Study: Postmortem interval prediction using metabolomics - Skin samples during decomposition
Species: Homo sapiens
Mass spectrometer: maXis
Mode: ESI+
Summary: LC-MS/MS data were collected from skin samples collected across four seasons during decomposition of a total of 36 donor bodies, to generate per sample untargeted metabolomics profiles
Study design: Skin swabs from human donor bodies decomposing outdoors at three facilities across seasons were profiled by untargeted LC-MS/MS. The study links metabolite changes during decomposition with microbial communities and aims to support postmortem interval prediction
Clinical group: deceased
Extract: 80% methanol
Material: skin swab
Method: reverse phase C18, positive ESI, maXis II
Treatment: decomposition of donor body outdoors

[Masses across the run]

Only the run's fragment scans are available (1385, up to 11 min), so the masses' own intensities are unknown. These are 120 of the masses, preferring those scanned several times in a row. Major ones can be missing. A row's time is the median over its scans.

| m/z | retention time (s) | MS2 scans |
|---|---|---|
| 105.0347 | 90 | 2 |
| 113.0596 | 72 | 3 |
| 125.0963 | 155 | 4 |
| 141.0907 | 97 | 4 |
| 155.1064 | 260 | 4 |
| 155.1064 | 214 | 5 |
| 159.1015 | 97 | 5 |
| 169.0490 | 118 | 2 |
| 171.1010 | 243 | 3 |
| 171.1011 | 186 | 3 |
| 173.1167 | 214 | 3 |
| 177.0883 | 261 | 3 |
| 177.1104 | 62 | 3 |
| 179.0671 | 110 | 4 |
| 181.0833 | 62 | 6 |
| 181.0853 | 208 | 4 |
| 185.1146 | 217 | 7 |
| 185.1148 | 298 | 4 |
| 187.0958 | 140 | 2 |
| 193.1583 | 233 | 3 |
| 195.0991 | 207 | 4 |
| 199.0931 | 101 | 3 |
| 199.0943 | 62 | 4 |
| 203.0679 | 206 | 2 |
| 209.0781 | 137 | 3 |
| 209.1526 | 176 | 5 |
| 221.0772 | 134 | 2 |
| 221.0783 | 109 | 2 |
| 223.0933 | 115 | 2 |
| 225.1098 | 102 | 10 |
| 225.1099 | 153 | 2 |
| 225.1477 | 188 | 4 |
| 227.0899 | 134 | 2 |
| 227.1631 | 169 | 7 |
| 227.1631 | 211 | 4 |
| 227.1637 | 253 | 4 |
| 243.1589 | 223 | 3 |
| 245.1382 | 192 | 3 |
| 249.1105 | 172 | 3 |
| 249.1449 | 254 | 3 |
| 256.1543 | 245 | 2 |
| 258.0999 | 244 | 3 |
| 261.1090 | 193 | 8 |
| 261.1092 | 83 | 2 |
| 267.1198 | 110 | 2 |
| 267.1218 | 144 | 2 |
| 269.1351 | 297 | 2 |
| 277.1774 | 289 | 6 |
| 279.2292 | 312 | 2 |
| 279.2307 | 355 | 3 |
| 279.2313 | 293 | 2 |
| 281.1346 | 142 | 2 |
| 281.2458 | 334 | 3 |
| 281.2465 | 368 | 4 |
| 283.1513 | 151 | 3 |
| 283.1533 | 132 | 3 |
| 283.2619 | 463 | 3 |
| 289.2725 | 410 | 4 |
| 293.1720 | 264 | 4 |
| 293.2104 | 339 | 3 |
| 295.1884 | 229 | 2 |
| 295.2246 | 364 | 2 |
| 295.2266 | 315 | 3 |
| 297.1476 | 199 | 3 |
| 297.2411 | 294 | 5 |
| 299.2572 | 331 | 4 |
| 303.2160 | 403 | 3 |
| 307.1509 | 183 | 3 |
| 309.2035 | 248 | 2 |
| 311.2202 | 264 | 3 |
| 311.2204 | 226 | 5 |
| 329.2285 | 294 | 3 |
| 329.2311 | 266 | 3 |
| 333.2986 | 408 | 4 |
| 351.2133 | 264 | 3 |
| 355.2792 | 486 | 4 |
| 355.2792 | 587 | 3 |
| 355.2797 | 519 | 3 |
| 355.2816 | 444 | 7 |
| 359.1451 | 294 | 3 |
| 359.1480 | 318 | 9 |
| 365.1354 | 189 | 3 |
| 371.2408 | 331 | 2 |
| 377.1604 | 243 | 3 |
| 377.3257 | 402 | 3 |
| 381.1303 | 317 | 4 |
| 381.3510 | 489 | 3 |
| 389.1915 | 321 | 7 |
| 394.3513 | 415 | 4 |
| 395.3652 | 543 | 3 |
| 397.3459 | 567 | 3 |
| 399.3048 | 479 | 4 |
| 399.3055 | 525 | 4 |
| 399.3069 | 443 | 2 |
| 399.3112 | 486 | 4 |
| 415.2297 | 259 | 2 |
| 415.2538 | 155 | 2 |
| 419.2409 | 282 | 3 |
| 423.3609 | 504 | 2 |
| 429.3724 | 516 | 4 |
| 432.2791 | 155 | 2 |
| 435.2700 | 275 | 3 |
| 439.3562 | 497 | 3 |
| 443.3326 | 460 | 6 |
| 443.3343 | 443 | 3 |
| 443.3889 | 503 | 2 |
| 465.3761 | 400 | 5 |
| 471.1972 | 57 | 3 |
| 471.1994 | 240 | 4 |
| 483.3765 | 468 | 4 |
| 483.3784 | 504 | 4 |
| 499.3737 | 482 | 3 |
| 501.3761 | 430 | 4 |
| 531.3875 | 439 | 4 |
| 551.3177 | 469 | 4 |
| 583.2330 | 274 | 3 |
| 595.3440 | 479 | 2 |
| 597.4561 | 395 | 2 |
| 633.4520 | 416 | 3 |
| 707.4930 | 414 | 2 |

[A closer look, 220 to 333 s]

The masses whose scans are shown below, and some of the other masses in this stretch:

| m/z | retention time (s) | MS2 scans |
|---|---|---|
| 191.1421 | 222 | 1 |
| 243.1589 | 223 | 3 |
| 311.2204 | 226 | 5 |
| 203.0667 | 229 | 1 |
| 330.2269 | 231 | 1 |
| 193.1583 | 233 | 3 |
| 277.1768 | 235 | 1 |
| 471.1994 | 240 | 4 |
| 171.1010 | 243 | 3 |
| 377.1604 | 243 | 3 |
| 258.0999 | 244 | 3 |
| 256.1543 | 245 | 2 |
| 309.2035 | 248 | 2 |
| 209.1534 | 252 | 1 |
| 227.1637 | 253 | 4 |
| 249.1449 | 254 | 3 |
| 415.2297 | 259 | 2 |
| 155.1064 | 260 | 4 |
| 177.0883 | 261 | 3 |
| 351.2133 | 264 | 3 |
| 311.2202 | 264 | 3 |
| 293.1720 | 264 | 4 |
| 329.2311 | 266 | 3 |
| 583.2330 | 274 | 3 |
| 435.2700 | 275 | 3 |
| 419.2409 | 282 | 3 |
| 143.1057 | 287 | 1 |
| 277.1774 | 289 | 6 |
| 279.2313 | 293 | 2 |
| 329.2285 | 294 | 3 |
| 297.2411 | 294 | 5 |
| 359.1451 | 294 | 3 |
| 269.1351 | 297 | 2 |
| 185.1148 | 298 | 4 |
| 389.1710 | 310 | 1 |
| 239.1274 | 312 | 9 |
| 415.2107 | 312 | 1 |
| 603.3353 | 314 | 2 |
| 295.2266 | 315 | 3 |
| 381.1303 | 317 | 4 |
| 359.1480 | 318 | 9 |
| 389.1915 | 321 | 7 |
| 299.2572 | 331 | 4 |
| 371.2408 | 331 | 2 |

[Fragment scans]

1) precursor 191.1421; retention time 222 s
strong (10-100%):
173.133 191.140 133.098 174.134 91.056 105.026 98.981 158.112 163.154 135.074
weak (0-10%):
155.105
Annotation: Precursor loses H2O to 173.133. Formula candidates: C13H19O+ 0.85. Top candidate: [M+H]+ of C13H18O. Under C13H19O+: assigned ions: 173.133 C13H17+, 91.056 C7H7+.

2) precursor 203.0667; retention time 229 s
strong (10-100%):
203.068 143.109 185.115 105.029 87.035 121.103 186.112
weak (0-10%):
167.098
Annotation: The ion is C10H12NaO3+. Another ion of the same compound would help confirm this.

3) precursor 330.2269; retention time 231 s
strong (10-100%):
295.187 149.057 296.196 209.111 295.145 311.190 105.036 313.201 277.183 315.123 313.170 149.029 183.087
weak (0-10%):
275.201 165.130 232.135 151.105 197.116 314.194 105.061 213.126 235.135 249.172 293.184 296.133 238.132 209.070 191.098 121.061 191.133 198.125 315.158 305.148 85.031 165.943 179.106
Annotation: Best ion formula, uncertain: C17H32NO5+. Much of the strong signal is not assigned to this ion.

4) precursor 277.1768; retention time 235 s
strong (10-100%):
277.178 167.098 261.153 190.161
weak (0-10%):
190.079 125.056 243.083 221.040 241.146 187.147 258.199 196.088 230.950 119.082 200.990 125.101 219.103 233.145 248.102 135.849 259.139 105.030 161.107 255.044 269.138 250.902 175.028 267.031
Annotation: Best ion formula, uncertain: C15H26NaO3+. Another ion of the same compound would help confirm this.

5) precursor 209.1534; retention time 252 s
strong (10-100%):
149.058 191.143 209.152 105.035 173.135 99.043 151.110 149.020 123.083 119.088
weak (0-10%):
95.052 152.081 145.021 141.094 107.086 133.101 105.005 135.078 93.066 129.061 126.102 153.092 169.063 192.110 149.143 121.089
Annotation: Best ion formula, uncertain: C13H21O2+.

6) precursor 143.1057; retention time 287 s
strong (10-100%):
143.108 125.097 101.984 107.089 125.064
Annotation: C8H15O2+; most likely C8H14O2 as [M+H]+. No structure assigned.

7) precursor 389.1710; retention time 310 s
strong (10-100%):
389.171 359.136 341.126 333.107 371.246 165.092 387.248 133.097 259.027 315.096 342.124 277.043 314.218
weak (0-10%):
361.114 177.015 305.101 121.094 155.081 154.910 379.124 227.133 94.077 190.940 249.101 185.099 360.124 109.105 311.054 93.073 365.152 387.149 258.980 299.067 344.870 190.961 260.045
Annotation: Precursor loses C4H8 to 333.107. Formula candidates: C20H25N2O6+ 0.12.

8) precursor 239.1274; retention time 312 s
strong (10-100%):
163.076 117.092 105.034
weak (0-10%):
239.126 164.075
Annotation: C13H19O4+; most likely C13H18O4 as [M+H]+. No structure assigned. A better scan would help confirm this.
Fragment ions: 239.126 C13H19O4+ precursor; 163.076 C10H11O2+ loss of C3H8O2; 117.092 C6H13O2+; 105.034 C7H5O+

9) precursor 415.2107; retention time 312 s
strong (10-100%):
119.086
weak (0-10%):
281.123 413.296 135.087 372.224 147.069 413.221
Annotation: Best ion formula, uncertain: C24H31O6+.
Fragment ions: 119.086 C9H11+

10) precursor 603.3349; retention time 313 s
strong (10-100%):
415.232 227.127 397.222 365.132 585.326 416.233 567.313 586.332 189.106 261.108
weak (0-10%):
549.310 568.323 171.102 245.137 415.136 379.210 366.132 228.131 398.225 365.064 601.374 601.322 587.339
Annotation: Best ion formula, uncertain: C30H51O12+.
Fragment ions: 585.326 C30H49O11+ loss of H2O; 567.313 C30H47O10+ loss of 2 H2O; 549.310 C30H45O9+ loss of 3 H2O; 415.232 C21H35O8+; 397.222 C21H33O7+; 379.210 C21H31O6+; 245.137 C12H21O5+; 227.127 C12H19O4+; 171.102 C9H15O3+

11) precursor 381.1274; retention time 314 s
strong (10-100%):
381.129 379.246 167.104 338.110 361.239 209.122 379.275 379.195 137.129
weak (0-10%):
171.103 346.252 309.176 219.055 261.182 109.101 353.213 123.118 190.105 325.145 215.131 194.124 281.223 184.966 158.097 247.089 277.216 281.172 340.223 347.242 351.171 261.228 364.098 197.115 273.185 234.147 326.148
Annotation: Best ion formula, uncertain: C20H22NaO6+. Another ion of the same compound would help confirm this.

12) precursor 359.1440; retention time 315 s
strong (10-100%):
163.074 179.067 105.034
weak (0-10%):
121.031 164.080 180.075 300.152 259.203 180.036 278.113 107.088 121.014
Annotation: C20H23O6+; most likely C20H22O6 as [M+H]+. No structure assigned. A better scan would help confirm this.
Fragment ions: 163.074 C10H11O2+; 121.014 C3H5O5+; 105.034 C7H5O+

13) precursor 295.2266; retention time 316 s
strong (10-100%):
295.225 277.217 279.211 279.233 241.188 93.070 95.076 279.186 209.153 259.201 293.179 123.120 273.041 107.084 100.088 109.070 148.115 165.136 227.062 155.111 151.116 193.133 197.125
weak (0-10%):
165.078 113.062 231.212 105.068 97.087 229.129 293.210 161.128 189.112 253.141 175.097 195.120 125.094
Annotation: The ion is C18H31O3+.

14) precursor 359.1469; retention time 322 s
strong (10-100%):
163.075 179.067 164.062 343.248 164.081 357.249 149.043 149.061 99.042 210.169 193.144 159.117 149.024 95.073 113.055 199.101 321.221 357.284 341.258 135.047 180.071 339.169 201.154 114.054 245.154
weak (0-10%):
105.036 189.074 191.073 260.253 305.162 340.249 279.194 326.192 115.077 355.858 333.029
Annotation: Best ion formula, uncertain: C20H23O6+.

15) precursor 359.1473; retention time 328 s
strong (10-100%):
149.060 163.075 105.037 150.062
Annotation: [M+H]+ of C20H22O6, probably Triethylene glycol dibenzoate, O=C(OCCOCCOCCOC(=O)c1ccccc1)c1ccccc1. A better scan would help confirm this.
Fragment ions: 163.075 C10H11O2+; 149.060 C9H9O2+ (*CCOC(=O)c1ccccc1)
Structure candidates for C20H22O6 [M+H]+, most likely first: Triethylene glycol dibenzoate, O=C(OCCOCCOCCOC(=O)c1ccccc1)c1ccccc1 0.77; none of these 0.23

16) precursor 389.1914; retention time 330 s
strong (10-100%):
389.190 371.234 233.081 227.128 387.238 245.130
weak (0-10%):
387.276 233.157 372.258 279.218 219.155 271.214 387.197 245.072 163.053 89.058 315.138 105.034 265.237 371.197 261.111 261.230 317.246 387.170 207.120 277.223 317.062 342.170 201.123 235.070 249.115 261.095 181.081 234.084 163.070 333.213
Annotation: Best ion formula, uncertain: C20H30NaO6+. A better scan would help confirm this.

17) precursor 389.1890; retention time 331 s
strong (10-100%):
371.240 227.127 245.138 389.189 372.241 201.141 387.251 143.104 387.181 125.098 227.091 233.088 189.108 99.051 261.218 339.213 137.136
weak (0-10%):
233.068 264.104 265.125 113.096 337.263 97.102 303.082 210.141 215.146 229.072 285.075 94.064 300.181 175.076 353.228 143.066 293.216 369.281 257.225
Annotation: Best ion formula, uncertain: C20H30NaO6+. A better scan would help confirm this. Much of the strong signal is not assigned to this ion.

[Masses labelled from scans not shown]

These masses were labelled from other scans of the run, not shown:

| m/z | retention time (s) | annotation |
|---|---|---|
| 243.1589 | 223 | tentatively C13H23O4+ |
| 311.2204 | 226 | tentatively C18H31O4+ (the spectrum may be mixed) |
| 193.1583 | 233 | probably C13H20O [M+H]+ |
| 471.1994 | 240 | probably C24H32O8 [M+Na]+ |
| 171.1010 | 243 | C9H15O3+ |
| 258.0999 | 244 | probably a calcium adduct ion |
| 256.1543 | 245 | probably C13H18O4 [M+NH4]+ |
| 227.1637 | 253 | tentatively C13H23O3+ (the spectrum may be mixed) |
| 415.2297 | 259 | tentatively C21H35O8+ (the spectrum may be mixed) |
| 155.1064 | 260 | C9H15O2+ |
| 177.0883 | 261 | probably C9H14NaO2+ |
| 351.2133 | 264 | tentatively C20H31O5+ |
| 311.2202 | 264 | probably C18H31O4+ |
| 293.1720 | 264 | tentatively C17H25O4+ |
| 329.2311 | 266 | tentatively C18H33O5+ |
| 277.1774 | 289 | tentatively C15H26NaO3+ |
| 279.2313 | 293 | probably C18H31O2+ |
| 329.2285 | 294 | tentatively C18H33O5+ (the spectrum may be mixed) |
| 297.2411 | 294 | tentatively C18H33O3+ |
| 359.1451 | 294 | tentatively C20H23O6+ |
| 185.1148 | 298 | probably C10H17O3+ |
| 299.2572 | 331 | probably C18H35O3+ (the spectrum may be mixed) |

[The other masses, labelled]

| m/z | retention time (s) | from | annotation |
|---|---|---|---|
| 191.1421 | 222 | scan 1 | unknown |
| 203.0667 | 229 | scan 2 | probably C10H12NaO3+ |
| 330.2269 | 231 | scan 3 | tentatively C17H32NO5+ (the spectrum may be mixed) |
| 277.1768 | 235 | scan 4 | tentatively C15H26NaO3+ |
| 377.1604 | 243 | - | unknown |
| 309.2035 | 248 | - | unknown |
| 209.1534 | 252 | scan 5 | tentatively C13H21O2+ |
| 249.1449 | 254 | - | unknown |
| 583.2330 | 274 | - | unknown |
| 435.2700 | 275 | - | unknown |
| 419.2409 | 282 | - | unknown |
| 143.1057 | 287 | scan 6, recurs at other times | probably C8H14O2 [M+H]+ (perhaps background, or a peak's tail) |
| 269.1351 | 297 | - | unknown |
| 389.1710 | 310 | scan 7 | unknown |
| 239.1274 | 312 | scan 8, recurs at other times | probably C13H18O4 [M+H]+ (perhaps background, or a peak's tail) |
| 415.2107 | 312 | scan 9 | tentatively C24H31O6+ |
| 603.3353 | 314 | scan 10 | tentatively C30H51O12+ |
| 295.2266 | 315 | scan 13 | probably C18H31O3+ |
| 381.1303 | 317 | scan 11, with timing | probably [M+Na]+ of the molecule that gives 359.1480 (likely Triethylene glycol dibenzoate), usually a lab contaminant |
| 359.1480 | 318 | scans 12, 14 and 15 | likely Triethylene glycol dibenzoate, C20H22O6 [M+H]+, usually a lab contaminant |
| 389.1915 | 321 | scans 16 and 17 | tentatively C20H30NaO6+ |
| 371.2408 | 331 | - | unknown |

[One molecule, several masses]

- At 318 s, 2 masses probably come from one molecule, likely Triethylene glycol dibenzoate (C20H22O6), usually a lab contaminant: 359.1480 [M+H]+ and 381.1303 [M+Na]+.